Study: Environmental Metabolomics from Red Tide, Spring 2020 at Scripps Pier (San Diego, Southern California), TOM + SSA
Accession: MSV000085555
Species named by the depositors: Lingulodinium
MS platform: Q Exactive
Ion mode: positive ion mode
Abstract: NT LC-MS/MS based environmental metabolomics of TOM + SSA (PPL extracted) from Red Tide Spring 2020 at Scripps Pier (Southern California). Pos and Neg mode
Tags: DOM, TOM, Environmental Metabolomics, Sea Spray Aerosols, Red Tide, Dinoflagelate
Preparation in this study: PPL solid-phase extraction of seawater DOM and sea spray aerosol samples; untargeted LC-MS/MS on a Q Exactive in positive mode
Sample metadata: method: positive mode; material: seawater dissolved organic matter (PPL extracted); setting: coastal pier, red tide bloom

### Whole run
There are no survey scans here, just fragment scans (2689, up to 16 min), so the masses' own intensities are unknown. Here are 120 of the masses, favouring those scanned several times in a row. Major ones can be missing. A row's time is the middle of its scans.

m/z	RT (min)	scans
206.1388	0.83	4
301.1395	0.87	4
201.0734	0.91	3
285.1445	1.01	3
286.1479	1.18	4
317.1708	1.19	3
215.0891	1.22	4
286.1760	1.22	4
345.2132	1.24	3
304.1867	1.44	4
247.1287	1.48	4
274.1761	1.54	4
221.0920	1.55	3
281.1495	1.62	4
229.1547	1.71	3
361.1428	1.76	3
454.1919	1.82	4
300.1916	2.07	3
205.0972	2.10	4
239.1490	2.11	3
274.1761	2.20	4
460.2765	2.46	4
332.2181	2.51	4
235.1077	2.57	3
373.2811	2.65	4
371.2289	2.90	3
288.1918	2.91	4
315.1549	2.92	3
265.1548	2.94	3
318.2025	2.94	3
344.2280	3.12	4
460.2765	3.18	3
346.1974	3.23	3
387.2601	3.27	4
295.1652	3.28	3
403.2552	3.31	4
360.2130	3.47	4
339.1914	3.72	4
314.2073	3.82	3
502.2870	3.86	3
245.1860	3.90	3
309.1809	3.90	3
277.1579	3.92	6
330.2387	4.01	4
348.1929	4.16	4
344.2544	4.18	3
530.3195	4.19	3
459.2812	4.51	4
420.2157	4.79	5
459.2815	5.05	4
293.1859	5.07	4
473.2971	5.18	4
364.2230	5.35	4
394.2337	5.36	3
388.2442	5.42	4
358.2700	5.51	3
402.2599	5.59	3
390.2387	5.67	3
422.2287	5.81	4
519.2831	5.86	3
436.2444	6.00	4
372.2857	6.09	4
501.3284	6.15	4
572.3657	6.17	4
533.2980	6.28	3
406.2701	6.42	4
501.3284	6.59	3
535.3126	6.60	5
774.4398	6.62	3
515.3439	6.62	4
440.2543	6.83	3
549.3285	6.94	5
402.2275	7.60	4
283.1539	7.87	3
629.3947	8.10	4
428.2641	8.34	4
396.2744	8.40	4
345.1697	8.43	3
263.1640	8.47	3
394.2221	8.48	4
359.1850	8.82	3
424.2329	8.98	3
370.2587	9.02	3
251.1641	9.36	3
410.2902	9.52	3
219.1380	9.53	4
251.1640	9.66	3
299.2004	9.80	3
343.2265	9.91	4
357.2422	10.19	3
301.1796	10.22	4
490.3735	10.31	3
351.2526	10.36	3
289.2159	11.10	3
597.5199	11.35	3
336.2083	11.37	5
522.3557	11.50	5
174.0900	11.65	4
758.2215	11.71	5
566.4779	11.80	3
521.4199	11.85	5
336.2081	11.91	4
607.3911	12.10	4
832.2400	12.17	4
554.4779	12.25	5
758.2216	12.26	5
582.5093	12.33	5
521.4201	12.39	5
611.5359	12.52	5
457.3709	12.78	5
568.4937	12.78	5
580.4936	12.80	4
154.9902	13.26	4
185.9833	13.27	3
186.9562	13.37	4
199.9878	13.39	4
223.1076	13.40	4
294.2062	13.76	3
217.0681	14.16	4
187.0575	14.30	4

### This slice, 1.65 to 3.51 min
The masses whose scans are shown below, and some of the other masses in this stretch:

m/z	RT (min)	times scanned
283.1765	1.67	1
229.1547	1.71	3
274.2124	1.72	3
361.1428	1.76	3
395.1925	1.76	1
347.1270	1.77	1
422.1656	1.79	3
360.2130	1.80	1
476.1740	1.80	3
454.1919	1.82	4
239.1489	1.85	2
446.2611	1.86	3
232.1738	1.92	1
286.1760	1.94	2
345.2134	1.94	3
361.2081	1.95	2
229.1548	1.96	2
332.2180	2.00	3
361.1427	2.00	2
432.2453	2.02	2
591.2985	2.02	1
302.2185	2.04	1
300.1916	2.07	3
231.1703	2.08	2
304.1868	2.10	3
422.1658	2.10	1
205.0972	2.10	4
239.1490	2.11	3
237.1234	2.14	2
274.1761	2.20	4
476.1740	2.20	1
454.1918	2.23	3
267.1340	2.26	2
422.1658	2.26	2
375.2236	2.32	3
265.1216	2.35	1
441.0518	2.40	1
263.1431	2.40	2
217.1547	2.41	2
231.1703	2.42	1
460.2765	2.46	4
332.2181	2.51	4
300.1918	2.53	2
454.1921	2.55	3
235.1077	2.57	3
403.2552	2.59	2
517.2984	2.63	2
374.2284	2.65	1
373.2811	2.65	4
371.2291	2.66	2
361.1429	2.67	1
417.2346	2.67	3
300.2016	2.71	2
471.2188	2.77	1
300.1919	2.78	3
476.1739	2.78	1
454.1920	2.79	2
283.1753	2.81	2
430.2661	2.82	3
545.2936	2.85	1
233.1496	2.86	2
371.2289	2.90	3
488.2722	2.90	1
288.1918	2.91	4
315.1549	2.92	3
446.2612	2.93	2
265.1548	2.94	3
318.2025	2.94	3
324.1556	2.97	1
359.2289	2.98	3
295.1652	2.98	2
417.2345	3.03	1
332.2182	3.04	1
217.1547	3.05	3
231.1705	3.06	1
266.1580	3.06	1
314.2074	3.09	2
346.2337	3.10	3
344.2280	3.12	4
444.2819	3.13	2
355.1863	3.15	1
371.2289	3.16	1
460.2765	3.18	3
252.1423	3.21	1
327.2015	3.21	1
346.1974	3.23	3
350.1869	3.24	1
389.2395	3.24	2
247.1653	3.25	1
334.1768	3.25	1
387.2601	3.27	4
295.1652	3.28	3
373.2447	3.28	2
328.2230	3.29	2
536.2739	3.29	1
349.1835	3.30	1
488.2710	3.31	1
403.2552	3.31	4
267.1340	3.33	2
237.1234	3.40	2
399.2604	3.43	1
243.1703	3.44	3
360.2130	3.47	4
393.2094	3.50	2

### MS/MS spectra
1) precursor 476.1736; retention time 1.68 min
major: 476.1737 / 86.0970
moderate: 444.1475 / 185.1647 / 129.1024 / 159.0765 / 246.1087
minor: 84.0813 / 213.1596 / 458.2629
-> Ion formula probably C18H31NNaO12+.
Peak formulas, by exact mass:
476.1737 C18H31NNaO12+ (precursor)
444.1475 C17H27NNaO11+ (loss of CH4O)
86.0970 C5H12N+
84.0813 C5H10N+

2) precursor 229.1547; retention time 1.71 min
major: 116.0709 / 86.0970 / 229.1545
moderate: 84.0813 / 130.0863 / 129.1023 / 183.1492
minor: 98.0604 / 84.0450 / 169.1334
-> [M+H]+ of C11H20N2O3; a weak lead is H-Ile-Pro-OH, CCC(C)C(N)C(=O)N1CCCC1C(=O)O or something close to it.
Peak formulas, by exact mass:
229.1545 C11H21N2O3+ (precursor)
183.1492 C10H19N2O+ (loss of CH2O2)
130.0863 C6H12NO2+ (loss of C5H9NO)
129.1023 C6H13N2O+ (loss of C5H8O2)
116.0709 C5H10NO2+ (loss of C6H11NO)
86.0970 C5H12N+ (loss of C6H9NO3)
84.0813 C5H10N+ (loss of C6H11NO3)
Candidates for C11H20N2O3 [M+H]+, with the chance of each:
0.18 H-Ile-Pro-OH, CCC(C)C(N)C(=O)N1CCCC1C(=O)O
0.14 Leucylproline, CC(C)CC(N)C(=O)N1CCCC1C(=O)O
0.68 other

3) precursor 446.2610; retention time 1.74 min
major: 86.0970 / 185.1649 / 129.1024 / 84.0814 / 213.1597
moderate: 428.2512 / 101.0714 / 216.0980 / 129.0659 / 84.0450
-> Ion formula probably C19H36N5O7+.
Peak formulas, by exact mass:
428.2512 C19H34N5O6+ (loss of H2O)
216.0980 C8H14N3O4+
213.1597 C11H21N2O2+
185.1649 C10H21N2O+
129.1024 C6H13N2O+
129.0659 C5H9N2O2+
101.0714 C4H9N2O+
86.0970 C5H12N+
84.0814 C5H10N+
84.0450 C4H6NO+

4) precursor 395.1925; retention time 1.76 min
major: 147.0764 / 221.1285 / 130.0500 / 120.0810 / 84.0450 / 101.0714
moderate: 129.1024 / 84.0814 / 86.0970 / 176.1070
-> [M+H]+ of C18H26N4O6; a weak lead is Thr-Phe-Gln, CC(O)C(N)C(=O)NC(Cc1ccccc1)C(=O)NC(CCC(N)=O)C(=O)O or something close to it.
Peak formulas, by exact mass:
221.1285 C12H17N2O2+ (loss of C6H10N2O4)
176.1070 C11H14NO+
147.0764 C5H11N2O3+
130.0500 C5H8NO3+
129.1024 C6H13N2O+
101.0714 C4H9N2O+
86.0970 C5H12N+
84.0814 C5H10N+
84.0450 C4H6NO+

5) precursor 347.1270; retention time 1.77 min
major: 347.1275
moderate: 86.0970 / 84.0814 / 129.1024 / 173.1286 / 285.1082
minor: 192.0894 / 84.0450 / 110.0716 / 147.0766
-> Fragments with one fitting formula: 173.1286 C8H17N2O2+, 147.0766 C5H11N2O3+, 129.1024 C6H13N2O+, 110.0716 C5H8N3+, 86.0970 C5H12N+, 84.0814 C5H10N+, 84.0450 C4H6NO+. Often a marker: 110.0716 (histidine immonium), 86.0970 (leucine or isoleucine immonium), 84.0814 (lysine or pipecolate immonium); isomers are possible. Ranked ion formulas (unconfirmed): C14H23N2O6S+, score 0.49.

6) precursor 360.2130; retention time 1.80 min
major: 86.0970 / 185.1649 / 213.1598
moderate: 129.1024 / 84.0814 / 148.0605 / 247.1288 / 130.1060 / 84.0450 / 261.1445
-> C16H30N3O6+; most likely C16H29N3O6 as [M+H]+. No structure assigned.
Peak formulas, by exact mass:
261.1445 C11H21N2O5+ (loss of C5H9NO)
247.1288 C10H19N2O5+ (loss of C6H11NO)
213.1598 C11H21N2O2+ (loss of C5H9NO4)
185.1649 C10H21N2O+ (loss of C6H9NO5)
148.0605 C5H10NO4+
129.1024 C6H13N2O+
86.0970 C5H12N+
84.0814 C5H10N+
84.0450 C4H6NO+
Candidates for C16H29N3O6 [M+H]+, with the chance of each:
0.18 Leu-Val-Glu, CC(C)CC(N)C(=O)NC(C(=O)NC(CCC(=O)O)C(=O)O)C(C)C
0.09 Ile-Val-Glu, CCC(C)C(N)C(=O)NC(C(=O)NC(CCC(=O)O)C(=O)O)C(C)C
0.04 Val-Leu-Glu, CC(C)CC(NC(=O)C(N)C(C)C)C(=O)NC(CCC(=O)O)C(=O)O
0.69 other

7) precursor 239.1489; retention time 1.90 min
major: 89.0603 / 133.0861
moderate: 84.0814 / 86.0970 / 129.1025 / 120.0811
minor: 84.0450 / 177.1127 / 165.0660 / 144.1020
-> Fragments with one fitting formula: 133.0861 C6H13O3+, 129.1025 C6H13N2O+, 89.0603 C4H9O2+, 86.0970 C5H12N+. Often a marker: 133.0861 (polyethylene glycol unit), 89.0603 (polyethylene glycol unit); isomers are possible.

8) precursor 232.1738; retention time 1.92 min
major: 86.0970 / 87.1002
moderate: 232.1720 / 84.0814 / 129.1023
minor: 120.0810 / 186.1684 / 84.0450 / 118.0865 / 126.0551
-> [M+H]+ of C11H22N2O3; a weak lead is H-Ile-Val-OH, CCC(C)C(N)C(=O)NC(C(=O)O)C(C)C or something close to it. The selected precursor is its M+1 isotope peak.

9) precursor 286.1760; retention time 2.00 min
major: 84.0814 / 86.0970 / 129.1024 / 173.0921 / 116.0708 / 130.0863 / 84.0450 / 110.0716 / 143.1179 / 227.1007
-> C13H24N3O4+; most likely C13H23N3O4 as [M+H]+. No structure assigned. This scan alone may not settle the call.
Peak formulas, by exact mass:
173.0921 C7H13N2O3+ (loss of C6H11NO)
143.1179 C7H15N2O+ (loss of C6H9NO3)
130.0863 C6H12NO2+ (loss of C7H12N2O2)
129.1024 C6H13N2O+ (loss of C7H11NO3)
116.0708 C5H10NO2+ (loss of C8H14N2O2)
110.0716 C5H8N3+ (loss of C8H16O4)
86.0970 C5H12N+
84.0814 C5H10N+
84.0450 C4H6NO+
Candidates for C13H23N3O4 [M+H]+, with the chance of each:
0.19 CC(C)CC(N)C(=O)NCC(=O)N1CCCC1C(=O)O
0.05 Ile-Gly-Pro, CCC(C)C(N)C(=O)NCC(=O)N1CCCC1C(=O)O
0.76 other

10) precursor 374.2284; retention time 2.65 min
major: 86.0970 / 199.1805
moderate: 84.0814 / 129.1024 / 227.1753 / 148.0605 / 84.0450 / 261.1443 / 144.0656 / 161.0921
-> [M+H]+ of C17H31N3O6; a weak lead is Ile-Ile-Glu, CCC(C)C(N)C(=O)NC(C(=O)NC(CCC(=O)O)C(=O)O)C(C)CC or something close to it.
Peak formulas, by exact mass:
261.1443 C11H21N2O5+ (loss of C6H11NO)
227.1753 C12H23N2O2+ (loss of C5H9NO4)
199.1805 C11H23N2O+ (loss of C6H9NO5)
161.0921 C6H13N2O3+
148.0605 C5H10NO4+
144.0656 C6H10NO3+
129.1024 C6H13N2O+
86.0970 C5H12N+
84.0814 C5H10N+
84.0450 C4H6NO+
Candidates for C17H31N3O6 [M+H]+, with the chance of each:
0.16 Ile-Ile-Glu, CCC(C)C(N)C(=O)NC(C(=O)NC(CCC(=O)O)C(=O)O)C(C)CC
0.10 Leu-Leu-Glu, CC(C)CC(N)C(=O)NC(CC(C)C)C(=O)NC(CCC(=O)O)C(=O)O
0.07 Ile-Leu-Glu, CCC(C)C(N)C(=O)NC(CC(C)C)C(=O)NC(CCC(=O)O)C(=O)O
0.05 Leu-Ile-Glu, CCC(C)C(NC(=O)C(N)CC(C)C)C(=O)NC(CCC(=O)O)C(=O)O
0.62 other

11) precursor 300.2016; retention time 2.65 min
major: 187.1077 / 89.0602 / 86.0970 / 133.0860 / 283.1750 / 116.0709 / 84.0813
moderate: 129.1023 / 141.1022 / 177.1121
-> Composition C12H30NO7+; not identified further.
Peak formulas, by exact mass:
283.1750 C12H27O7+ (loss of NH3)
133.0860 C6H13O3+
89.0602 C4H9O2+

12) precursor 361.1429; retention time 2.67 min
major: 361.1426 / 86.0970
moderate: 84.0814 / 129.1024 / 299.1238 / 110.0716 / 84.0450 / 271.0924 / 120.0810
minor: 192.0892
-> Ranked ion formulas (unconfirmed): C15H25N2O6S+, score 0.55. If right, neutral C15H24N2O6S, [M+H]+. Assuming C15H25N2O6S+: fragment formulas: 299.1238 C13H19N2O6+, 271.0924 C11H15N2O6+, 129.1024 C6H13N2O+, 86.0970 C5H12N+, 84.0814 C5H10N+, 84.0450 C4H6NO+.

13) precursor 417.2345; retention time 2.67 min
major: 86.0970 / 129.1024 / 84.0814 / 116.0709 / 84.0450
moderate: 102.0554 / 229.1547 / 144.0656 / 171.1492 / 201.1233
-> Ion formula probably C18H33N4O7+.
Peak formulas, by exact mass:
229.1547 C11H21N2O3+ (loss of C7H12N2O4)
201.1233 C9H17N2O3+
171.1492 C9H19N2O+
144.0656 C6H10NO3+
129.1024 C6H13N2O+
116.0709 C5H10NO2+
102.0554 C4H8NO2+
86.0970 C5H12N+
84.0814 C5H10N+
84.0450 C4H6NO+

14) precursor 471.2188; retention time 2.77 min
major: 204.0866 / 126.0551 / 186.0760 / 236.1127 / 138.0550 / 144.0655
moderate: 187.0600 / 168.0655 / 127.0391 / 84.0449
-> Ion formula probably C18H35N2O12+.
Peak formulas, by exact mass:
236.1127 C9H18NO6+
204.0866 C8H14NO5+
187.0600 C8H11O5+
186.0760 C8H12NO4+
168.0655 C8H10NO3+
144.0655 C6H10NO3+
138.0550 C7H8NO2+
127.0391 C6H7O3+
126.0551 C6H8NO2+
84.0449 C4H6NO+

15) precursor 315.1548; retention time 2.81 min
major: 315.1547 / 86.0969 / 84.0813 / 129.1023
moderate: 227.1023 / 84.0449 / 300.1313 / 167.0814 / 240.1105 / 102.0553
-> Ion formula probably C14H23N2O6+.
Peak formulas, by exact mass:
315.1547 C14H23N2O6+ (precursor)
300.1313 C13H20N2O6+•
240.1105 C11H16N2O4+•
227.1023 C10H15N2O4+ (loss of C4H8O2)
167.0814 C8H11N2O2+ (loss of C6H12O4)
129.1023 C6H13N2O+ (loss of C8H10O5)
102.0553 C4H8NO2+
86.0969 C5H12N+
84.0813 C5H10N+
84.0449 C4H6NO+

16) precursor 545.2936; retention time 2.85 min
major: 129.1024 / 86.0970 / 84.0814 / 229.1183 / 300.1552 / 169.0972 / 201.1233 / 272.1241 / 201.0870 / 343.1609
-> Fragments with one fitting formula: 169.0972 C8H13N2O2+, 129.1024 C6H13N2O+, 86.0970 C5H12N+, 84.0814 C5H10N+. Often a marker: 86.0970 (leucine or isoleucine immonium), 84.0814 (lysine or pipecolate immonium); isomers are possible.

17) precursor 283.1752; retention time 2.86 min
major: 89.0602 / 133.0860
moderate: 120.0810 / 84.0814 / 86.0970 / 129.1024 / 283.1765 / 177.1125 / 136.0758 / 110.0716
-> Fragments with one fitting formula: 136.0758 C8H10NO+, 133.0860 C6H13O3+, 129.1024 C6H13N2O+, 110.0716 C5H8N3+, 89.0602 C4H9O2+, 86.0970 C5H12N+, 84.0814 C5H10N+. Often a marker: 133.0860 (polyethylene glycol unit), 89.0602 (polyethylene glycol unit); isomers are possible.

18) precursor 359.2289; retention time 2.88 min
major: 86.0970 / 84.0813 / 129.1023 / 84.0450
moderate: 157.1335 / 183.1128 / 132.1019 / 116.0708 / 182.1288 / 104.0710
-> C16H31N4O5+; most likely C16H30N4O5 as [M+H]+. No structure assigned.
Peak formulas, by exact mass:
183.1128 C9H15N2O2+ (loss of C7H16N2O3)
182.1288 C9H16N3O+ (loss of C7H15NO4)
157.1335 C8H17N2O+
132.1019 C6H14NO2+
129.1023 C6H13N2O+
116.0708 C5H10NO2+
104.0710 C4H10NO2+
86.0970 C5H12N+
84.0813 C5H10N+
84.0450 C4H6NO+

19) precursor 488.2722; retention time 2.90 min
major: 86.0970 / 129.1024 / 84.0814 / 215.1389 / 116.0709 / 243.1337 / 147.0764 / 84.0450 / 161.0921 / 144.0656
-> Ion formula probably C21H38N5O8+. This scan alone may not settle the call.
Peak formulas, by exact mass:
243.1337 C11H19N2O4+
215.1389 C10H19N2O3+
161.0921 C6H13N2O3+
147.0764 C5H11N2O3+
144.0656 C6H10NO3+
129.1024 C6H13N2O+
116.0709 C5H10NO2+
86.0970 C5H12N+
84.0814 C5H10N+
84.0450 C4H6NO+

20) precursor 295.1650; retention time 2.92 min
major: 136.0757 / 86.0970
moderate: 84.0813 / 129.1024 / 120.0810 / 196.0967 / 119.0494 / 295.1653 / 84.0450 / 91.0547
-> [M+H]+ of C15H22N2O4; probably H-Tyr-Ile-OH, CCC(C)C(NC(=O)C(N)Cc1ccc(O)cc1)C(=O)O or a near isomer.
Peak formulas, by exact mass:
295.1653 C15H23N2O4+ (precursor)
196.0967 C10H14NO3+ (loss of C5H9NO)
136.0757 C8H10NO+ (loss of C7H13NO3)
129.1024 C6H13N2O+ (loss of C9H10O3)
119.0494 C8H7O+ (loss of C7H16N2O3)
91.0547 C7H7+
86.0970 C5H12N+
84.0813 C5H10N+
84.0450 C4H6NO+
Candidates for C15H22N2O4 [M+H]+, with the chance of each:
0.16 H-Tyr-Ile-OH, CCC(C)C(NC(=O)C(N)Cc1ccc(O)cc1)C(=O)O
0.09 H-Tyr-Leu-OH, CC(C)CC(NC(=O)C(N)Cc1ccc(O)cc1)C(=O)O
0.75 other

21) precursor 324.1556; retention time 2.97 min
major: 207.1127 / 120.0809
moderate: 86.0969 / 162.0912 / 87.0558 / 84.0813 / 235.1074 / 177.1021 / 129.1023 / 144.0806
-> [M+H]+ of C15H21N3O5; a weak lead is Ser-Phe-Ala, CC(NC(=O)C(Cc1ccccc1)NC(=O)C(N)CO)C(=O)O or something close to it.
Peak formulas, by exact mass:
235.1074 C12H15N2O3+ (loss of C3H7NO2)
207.1127 C11H15N2O2+ (loss of C4H7NO3)
177.1021 C10H13N2O+ (loss of C5H9NO4)
162.0912 C10H12NO+ (loss of C5H10N2O4)
144.0806 C10H10N+ (loss of C5H12N2O5)
129.1023 C6H13N2O+ (loss of C9H9NO4)
87.0558 C3H7N2O+
86.0969 C5H12N+
84.0813 C5H10N+
Candidates for C15H21N3O5 [M+H]+, with the chance of each:
0.38 Ser-Phe-Ala, CC(NC(=O)C(Cc1ccccc1)NC(=O)C(N)CO)C(=O)O
0.62 other

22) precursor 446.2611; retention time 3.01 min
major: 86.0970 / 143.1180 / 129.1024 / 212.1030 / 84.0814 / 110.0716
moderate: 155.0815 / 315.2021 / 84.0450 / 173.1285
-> Ion formula probably C19H36N5O7+. The call may need more than this one scan.
Peak formulas, by exact mass:
212.1030 C9H14N3O3+
173.1285 C8H17N2O2+
155.0815 C7H11N2O2+
143.1180 C7H15N2O+
129.1024 C6H13N2O+
110.0716 C5H8N3+
86.0970 C5H12N+
84.0814 C5H10N+
84.0450 C4H6NO+

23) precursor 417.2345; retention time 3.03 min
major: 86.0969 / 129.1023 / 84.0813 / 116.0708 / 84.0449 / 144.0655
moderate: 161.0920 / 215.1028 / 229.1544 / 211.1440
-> Ion formula probably C18H33N4O7+.
Peak formulas, by exact mass:
229.1544 C11H21N2O3+ (loss of C7H12N2O4)
215.1028 C9H15N2O4+
211.1440 C11H19N2O2+
161.0920 C6H13N2O3+
144.0655 C6H10NO3+
129.1023 C6H13N2O+
116.0708 C5H10NO2+
86.0969 C5H12N+
84.0813 C5H10N+
84.0449 C4H6NO+

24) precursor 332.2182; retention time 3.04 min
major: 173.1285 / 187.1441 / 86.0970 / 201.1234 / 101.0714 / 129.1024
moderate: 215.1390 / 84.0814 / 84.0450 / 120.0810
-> C15H30N3O5+; most likely C15H29N3O5 as [M+H]+. No structure assigned.
Peak formulas, by exact mass:
215.1390 C10H19N2O3+ (loss of C5H11NO2)
201.1234 C9H17N2O3+ (loss of C6H13NO2)
187.1441 C9H19N2O2+ (loss of C6H11NO3)
173.1285 C8H17N2O2+ (loss of C7H13NO3)
129.1024 C6H13N2O+
101.0714 C4H9N2O+
86.0970 C5H12N+
84.0814 C5H10N+
84.0450 C4H6NO+
Candidates for C15H29N3O5 [M+H]+, with the chance of each:
0.20 Thr-Val-Leu, CC(C)CC(NC(=O)C(NC(=O)C(N)C(C)O)C(C)C)C(=O)O
0.14 Thr-Val-Ile, CCC(C)C(NC(=O)C(NC(=O)C(N)C(C)O)C(C)C)C(=O)O
0.66 other

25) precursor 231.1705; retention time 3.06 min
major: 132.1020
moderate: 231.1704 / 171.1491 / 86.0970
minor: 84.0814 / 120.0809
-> C11H23N2O3+; most likely C11H22N2O3 as [M+H]+. No structure assigned.
Peak formulas, by exact mass:
231.1704 C11H23N2O3+ (precursor)
171.1491 C9H19N2O+ (loss of C2H4O2)
132.1020 C6H14NO2+ (loss of C5H9NO)
86.0970 C5H12N+ (loss of C6H11NO3)
Candidates for C11H22N2O3 [M+H]+, with the chance of each:
0.14 ValylIsoleucine, CCC(C)C(NC(=O)C(N)C(C)C)C(=O)O
0.06 Valylleucine, CC(C)CC(NC(=O)C(N)C(C)C)C(=O)O
0.05 CC(C)CC(NC(=O)CNC(C)C)C(=O)O
0.03 2-(5-aminopentanoylamino)-4-methylpentanoic acid, CC(C)CC(NC(=O)CCCCN)C(=O)O
0.72 other

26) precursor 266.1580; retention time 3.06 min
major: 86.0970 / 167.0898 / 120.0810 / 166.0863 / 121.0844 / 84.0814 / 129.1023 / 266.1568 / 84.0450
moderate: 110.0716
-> Ion formula probably C14H21N2O3+. The selected precursor is its M+1 isotope peak.

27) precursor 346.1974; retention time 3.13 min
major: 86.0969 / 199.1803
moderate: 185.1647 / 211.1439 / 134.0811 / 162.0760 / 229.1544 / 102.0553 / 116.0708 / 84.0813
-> C15H28N3O6+; most likely C15H27N3O6 as [M+H]+. No structure assigned.
Peak formulas, by exact mass:
229.1544 C11H21N2O3+ (loss of C4H7NO3)
211.1439 C11H19N2O2+ (loss of C4H9NO4)
199.1803 C11H23N2O+ (loss of C4H5NO5)
185.1647 C10H21N2O+ (loss of C5H7NO5)
162.0760 C6H12NO4+ (loss of C9H16N2O2)
134.0811 C5H12NO3+
116.0708 C5H10NO2+
102.0553 C4H8NO2+
86.0969 C5H12N+
84.0813 C5H10N+

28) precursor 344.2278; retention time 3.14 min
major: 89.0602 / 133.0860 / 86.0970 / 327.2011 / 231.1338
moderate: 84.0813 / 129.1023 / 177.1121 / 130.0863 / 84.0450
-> Ion formula probably C14H34NO8+.
Peak formulas, by exact mass:
327.2011 C14H31O8+ (loss of NH3)
177.1121 C8H17O4+
133.0860 C6H13O3+
89.0602 C4H9O2+

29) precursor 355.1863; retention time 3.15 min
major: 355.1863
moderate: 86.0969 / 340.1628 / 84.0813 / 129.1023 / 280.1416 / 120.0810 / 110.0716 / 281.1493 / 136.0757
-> Ranked ion formulas (unconfirmed): C17H27N2O6+, score 0.67. Assuming C17H27N2O6+: assigned product ions: 281.1493 C14H21N2O4+, 136.0757 C8H10NO+, 129.1023 C6H13N2O+, 86.0969 C5H12N+, 84.0813 C5H10N+.

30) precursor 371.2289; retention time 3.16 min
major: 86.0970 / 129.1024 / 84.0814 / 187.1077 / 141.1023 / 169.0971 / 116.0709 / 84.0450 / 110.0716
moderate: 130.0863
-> Ion formula probably C17H31N4O5+.
Peak formulas, by exact mass:
187.1077 C8H15N2O3+ (loss of C9H16N2O2)
169.0971 C8H13N2O2+
141.1023 C7H13N2O+
130.0863 C6H12NO2+
129.1024 C6H13N2O+
116.0709 C5H10NO2+
110.0716 C5H8N3+
86.0970 C5H12N+
84.0814 C5H10N+
84.0450 C4H6NO+

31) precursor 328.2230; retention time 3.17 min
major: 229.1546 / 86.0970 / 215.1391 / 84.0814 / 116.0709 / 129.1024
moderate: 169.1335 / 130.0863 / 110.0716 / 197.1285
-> C16H30N3O4+; most likely C16H29N3O4 as [M+H]+. No structure assigned.
Peak formulas, by exact mass:
229.1546 C11H21N2O3+ (loss of C5H9NO)
215.1391 C10H19N2O3+ (loss of C6H11NO)
197.1285 C10H17N2O2+ (loss of C6H13NO2)
169.1335 C9H17N2O+ (loss of C7H13NO3)
130.0863 C6H12NO2+ (loss of C10H18N2O2)
129.1024 C6H13N2O+ (loss of C10H17NO3)
116.0709 C5H10NO2+
110.0716 C5H8N3+
86.0970 C5H12N+
84.0814 C5H10N+
Candidates for C16H29N3O4 [M+H]+, with the chance of each:
0.24 CCC(C)C(NC(=O)C1CCCN1C(=O)C(N)C(C)C)C(=O)O
0.17 Diprotin B, CC(C)CC(NC(=O)C1CCCN1C(=O)C(N)C(C)C)C(=O)O
0.07 Ile-Pro-Val, CCC(C)C(N)C(=O)N1CCCC1C(=O)NC(C(=O)O)C(C)C
0.52 other

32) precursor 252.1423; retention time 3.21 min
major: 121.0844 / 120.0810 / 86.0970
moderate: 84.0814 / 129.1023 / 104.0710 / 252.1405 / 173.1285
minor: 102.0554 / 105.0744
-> Ion formula probably C13H19N2O3+. The selected precursor is its M+1 isotope peak.

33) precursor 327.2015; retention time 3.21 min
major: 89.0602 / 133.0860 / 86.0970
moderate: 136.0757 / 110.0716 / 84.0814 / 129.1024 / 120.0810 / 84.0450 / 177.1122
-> Fragments with one fitting formula: 136.0757 C8H10NO+, 133.0860 C6H13O3+, 129.1024 C6H13N2O+, 110.0716 C5H8N3+, 89.0602 C4H9O2+, 86.0970 C5H12N+, 84.0814 C5H10N+, 84.0450 C4H6NO+. Often a marker: 136.0757 (tyrosine immonium), 133.0860 (polyethylene glycol unit), 89.0602 (polyethylene glycol unit); isomers are possible.

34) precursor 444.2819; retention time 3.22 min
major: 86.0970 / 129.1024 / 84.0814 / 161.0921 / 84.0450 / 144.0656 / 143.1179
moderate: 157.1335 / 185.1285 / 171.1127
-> Ion formula probably C20H38N5O6+.
Peak formulas, by exact mass:
185.1285 C9H17N2O2+
171.1127 C8H15N2O2+
161.0921 C6H13N2O3+
157.1335 C8H17N2O+
144.0656 C6H10NO3+
143.1179 C7H15N2O+
129.1024 C6H13N2O+
86.0970 C5H12N+
84.0814 C5H10N+
84.0450 C4H6NO+

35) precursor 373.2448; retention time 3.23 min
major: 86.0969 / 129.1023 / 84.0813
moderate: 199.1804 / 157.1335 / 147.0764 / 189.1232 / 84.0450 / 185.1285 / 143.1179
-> C17H33N4O5+; most likely C17H32N4O5 as [M+H]+. No structure assigned.
Peak formulas, by exact mass:
199.1804 C11H23N2O+ (loss of C6H10N2O4)
189.1232 C8H17N2O3+ (loss of C9H16N2O2)
185.1285 C9H17N2O2+ (loss of C8H16N2O3)
157.1335 C8H17N2O+
147.0764 C5H11N2O3+
143.1179 C7H15N2O+
129.1023 C6H13N2O+
86.0969 C5H12N+
84.0813 C5H10N+
84.0450 C4H6NO+

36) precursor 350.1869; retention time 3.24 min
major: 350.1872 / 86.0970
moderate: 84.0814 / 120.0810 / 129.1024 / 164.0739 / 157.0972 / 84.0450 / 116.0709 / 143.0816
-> Fragments with one fitting formula: 157.0972 C7H13N2O2+, 143.0816 C6H11N2O2+, 129.1024 C6H13N2O+, 116.0709 C5H10NO2+, 86.0970 C5H12N+, 84.0814 C5H10N+, 84.0450 C4H6NO+. Often a marker: 86.0970 (leucine or isoleucine immonium), 84.0814 (lysine or pipecolate immonium), 84.0450 (glutamate or glutamine fragment); isomers are possible.

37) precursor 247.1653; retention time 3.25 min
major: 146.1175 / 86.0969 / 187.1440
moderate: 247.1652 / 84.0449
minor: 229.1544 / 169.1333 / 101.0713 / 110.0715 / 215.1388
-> C11H23N2O4+; most likely C11H22N2O4 as [M+H]+. No structure assigned. Class: Carboxylic acids and derivatives.
Peak formulas, by exact mass:
247.1652 C11H23N2O4+ (precursor)
229.1544 C11H21N2O3+ (loss of H2O)
187.1440 C9H19N2O2+ (loss of C2H4O2)
169.1333 C9H17N2O+ (loss of C2H6O3)
146.1175 C7H16NO2+ (loss of C4H7NO2)
86.0969 C5H12N+ (loss of C6H11NO4)
84.0449 C4H6NO+ (loss of C7H17NO3)
Candidates for C11H22N2O4 [M+H]+, with the chance of each:
0.07 CCC(C)C(NC(=O)C(N)C(C)O)C(=O)OC (in silico)
0.06 COC(=O)C(CC(C)C)NC(=O)C(N)C(C)O (in silico)
0.87 other

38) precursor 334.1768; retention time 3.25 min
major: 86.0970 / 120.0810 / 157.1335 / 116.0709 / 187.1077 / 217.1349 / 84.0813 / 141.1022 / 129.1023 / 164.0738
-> Ion formula probably C17H24N3O4+.
Peak formulas, by exact mass:
187.1077 C8H15N2O3+ (loss of C9H9NO)
157.1335 C8H17N2O+ (loss of C9H7NO3)
141.1022 C7H13N2O+ (loss of C10H11NO3)
129.1023 C6H13N2O+
116.0709 C5H10NO2+
86.0970 C5H12N+
84.0813 C5H10N+
Candidates for C17H23N3O4 [M+H]+, with the chance of each:
0.11 Ala-Phe-Pro, CC(N)C(=O)NC(Cc1ccccc1)C(=O)N1CCCC1C(=O)O
0.04 Phe-Ala-Pro, CC(NC(=O)C(N)Cc1ccccc1)C(=O)N1CCCC1C(=O)O
0.85 other

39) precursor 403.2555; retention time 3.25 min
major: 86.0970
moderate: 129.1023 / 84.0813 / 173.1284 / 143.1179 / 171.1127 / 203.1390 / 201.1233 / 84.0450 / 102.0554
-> Ion formula probably C18H35N4O6+.
Peak formulas, by exact mass:
203.1390 C9H19N2O3+
201.1233 C9H17N2O3+
173.1284 C8H17N2O2+
171.1127 C8H15N2O2+
143.1179 C7H15N2O+
129.1023 C6H13N2O+
102.0554 C4H8NO2+
86.0970 C5H12N+
84.0813 C5H10N+
84.0450 C4H6NO+

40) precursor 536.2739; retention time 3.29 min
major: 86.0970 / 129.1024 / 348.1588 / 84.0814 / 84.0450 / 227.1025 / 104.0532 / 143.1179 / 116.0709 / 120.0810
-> Fragments with one fitting formula: 143.1179 C7H15N2O+, 129.1024 C6H13N2O+, 116.0709 C5H10NO2+, 86.0970 C5H12N+, 84.0814 C5H10N+, 84.0450 C4H6NO+. Often a marker: 86.0970 (leucine or isoleucine immonium), 84.0814 (lysine or pipecolate immonium), 84.0450 (glutamate or glutamine fragment); isomers are possible.

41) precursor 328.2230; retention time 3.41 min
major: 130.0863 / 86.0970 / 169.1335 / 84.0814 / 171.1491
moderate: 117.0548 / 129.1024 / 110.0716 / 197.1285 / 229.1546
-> C16H30N3O4+; most likely C16H29N3O4 as [M+H]+. No structure assigned.
Peak formulas, by exact mass:
229.1546 C11H21N2O3+ (loss of C5H9NO)
197.1285 C10H17N2O2+ (loss of C6H13NO2)
171.1491 C9H19N2O+ (loss of C7H11NO3)
169.1335 C9H17N2O+ (loss of C7H13NO3)
130.0863 C6H12NO2+ (loss of C10H18N2O2)
129.1024 C6H13N2O+ (loss of C10H17NO3)
117.0548 C5H9O3+
110.0716 C5H8N3+
86.0970 C5H12N+
84.0814 C5H10N+

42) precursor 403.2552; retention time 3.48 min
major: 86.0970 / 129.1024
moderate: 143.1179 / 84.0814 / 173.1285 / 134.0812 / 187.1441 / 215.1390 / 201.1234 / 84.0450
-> C18H35N4O6+; most likely C18H34N4O6 as [M+H]+. No structure assigned.
Peak formulas, by exact mass:
215.1390 C10H19N2O3+ (loss of C8H16N2O3)
201.1234 C9H17N2O3+
187.1441 C9H19N2O2+
173.1285 C8H17N2O2+
143.1179 C7H15N2O+
134.0812 C5H12NO3+
129.1024 C6H13N2O+
86.0970 C5H12N+
84.0814 C5H10N+
84.0450 C4H6NO+

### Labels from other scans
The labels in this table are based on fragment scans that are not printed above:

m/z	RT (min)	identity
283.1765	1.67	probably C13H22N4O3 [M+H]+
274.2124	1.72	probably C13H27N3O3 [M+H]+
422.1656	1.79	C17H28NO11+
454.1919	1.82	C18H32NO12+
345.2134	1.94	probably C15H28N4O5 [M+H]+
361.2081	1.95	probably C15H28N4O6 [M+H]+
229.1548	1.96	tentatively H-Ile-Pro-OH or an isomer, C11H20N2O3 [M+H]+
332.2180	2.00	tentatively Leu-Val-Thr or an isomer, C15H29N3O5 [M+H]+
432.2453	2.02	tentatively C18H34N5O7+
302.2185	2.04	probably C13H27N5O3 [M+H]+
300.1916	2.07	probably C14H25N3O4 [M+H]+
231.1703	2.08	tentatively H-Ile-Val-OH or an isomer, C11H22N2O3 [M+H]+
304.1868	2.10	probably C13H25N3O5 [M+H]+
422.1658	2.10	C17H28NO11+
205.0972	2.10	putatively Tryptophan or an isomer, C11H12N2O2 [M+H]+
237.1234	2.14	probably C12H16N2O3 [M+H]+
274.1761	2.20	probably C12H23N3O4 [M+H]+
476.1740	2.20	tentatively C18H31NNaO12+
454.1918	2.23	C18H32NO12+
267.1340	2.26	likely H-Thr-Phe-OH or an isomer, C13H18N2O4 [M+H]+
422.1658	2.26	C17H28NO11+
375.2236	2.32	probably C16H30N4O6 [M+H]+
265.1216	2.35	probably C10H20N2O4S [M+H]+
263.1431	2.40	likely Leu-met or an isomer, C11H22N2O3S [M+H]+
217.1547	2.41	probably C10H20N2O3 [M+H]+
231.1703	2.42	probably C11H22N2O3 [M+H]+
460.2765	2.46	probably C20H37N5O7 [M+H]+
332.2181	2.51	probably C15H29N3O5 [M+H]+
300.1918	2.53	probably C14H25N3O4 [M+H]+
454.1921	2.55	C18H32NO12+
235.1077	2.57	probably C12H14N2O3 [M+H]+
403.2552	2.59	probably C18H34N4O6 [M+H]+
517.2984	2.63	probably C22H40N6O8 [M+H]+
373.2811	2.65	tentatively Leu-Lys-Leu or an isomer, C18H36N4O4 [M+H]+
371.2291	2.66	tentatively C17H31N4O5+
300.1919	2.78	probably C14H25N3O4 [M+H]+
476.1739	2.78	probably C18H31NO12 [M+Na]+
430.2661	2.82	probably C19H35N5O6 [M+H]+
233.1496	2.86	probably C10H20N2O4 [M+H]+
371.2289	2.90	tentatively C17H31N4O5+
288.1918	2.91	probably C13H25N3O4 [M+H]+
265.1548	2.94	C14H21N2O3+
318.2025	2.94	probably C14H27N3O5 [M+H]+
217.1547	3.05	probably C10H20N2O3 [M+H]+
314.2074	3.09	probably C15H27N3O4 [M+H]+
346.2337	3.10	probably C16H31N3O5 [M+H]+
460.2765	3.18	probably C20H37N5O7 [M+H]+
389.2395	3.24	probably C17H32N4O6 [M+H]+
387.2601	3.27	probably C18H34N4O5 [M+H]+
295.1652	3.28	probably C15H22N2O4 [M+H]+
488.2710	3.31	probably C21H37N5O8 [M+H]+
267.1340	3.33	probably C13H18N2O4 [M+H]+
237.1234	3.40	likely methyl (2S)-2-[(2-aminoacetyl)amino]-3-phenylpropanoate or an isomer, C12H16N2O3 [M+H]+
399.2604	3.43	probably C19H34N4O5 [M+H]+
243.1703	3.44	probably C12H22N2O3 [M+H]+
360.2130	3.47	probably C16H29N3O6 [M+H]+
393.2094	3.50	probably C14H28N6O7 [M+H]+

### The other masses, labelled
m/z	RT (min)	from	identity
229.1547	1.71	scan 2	tentatively H-Ile-Pro-OH or an isomer, C11H20N2O3 [M+H]+
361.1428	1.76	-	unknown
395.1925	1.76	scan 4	tentatively Thr-Phe-Gln or an isomer, C18H26N4O6 [M+H]+
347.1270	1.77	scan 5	unknown
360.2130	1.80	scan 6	probably C16H29N3O6 [M+H]+
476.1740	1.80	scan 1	tentatively C18H31NNaO12+
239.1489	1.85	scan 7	unknown
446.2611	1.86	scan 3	tentatively C19H36N5O7+
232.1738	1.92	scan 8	perhaps an isotope peak of C11H23N2O3+
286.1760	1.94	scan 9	probably C13H23N3O4 [M+H]+
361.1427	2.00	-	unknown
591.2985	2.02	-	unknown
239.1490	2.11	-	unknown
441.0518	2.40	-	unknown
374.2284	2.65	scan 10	tentatively Ile-Ile-Glu or an isomer, C17H31N3O6 [M+H]+
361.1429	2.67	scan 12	unknown
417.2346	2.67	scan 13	tentatively C18H33N4O7+
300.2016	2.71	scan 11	C12H30NO7+, in a PEG-type series, so probably a contaminant
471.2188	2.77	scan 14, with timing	probably [M+NH4]+ of the molecule that gives 476.1739 (C18H31NO12)
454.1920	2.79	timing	probably [M+H]+ of the molecule that gives 476.1739 (C18H31NO12)
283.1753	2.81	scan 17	unknown
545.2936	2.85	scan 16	unknown
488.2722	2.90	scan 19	tentatively C21H38N5O8+
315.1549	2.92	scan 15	tentatively C14H23N2O6+
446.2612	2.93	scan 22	tentatively C19H36N5O7+
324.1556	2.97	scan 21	tentatively Ser-Phe-Ala or an isomer, C15H21N3O5 [M+H]+
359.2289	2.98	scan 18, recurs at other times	probably C16H30N4O5 [M+H]+ (perhaps background, or a peak's tail)
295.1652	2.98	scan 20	likely H-Tyr-Ile-OH or an isomer, C15H22N2O4 [M+H]+
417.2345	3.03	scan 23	tentatively C18H33N4O7+
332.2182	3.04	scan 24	probably C15H29N3O5 [M+H]+
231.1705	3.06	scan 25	probably C11H22N2O3 [M+H]+
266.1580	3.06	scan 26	perhaps an isotope peak of C14H21N2O3+
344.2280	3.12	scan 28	tentatively C14H34NO8+, in a PEG-type series, so probably a contaminant
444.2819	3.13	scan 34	tentatively C20H38N5O6+
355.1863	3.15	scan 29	unknown
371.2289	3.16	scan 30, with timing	probably [M+H-H2O]+ of the molecule that gives 389.2395 (C17H32N4O6)
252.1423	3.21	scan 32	perhaps an isotope peak of C13H19N2O3+
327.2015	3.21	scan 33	unknown
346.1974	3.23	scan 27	probably C15H27N3O6 [M+H]+
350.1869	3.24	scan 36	unknown
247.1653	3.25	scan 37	probably C11H22N2O4 [M+H]+
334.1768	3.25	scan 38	tentatively C17H24N3O4+
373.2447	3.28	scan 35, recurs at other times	probably C17H32N4O5 [M+H]+ (perhaps background, or a peak's tail)
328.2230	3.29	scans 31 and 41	probably C16H29N3O4 [M+H]+
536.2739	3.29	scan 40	unknown
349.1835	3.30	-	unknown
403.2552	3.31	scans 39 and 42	probably C18H34N4O6 [M+H]+

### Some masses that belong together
- At 2.78 min, 3 masses probably come from one molecule, C18H31NO12: 476.1739 [M+Na]+, 454.1920 [M+H]+ and 471.2188 [M+NH4]+.
- At 3.24 min, 2 masses probably come from one molecule, C17H32N4O6: 389.2395 [M+H]+ and 371.2289 [M+H-H2O]+.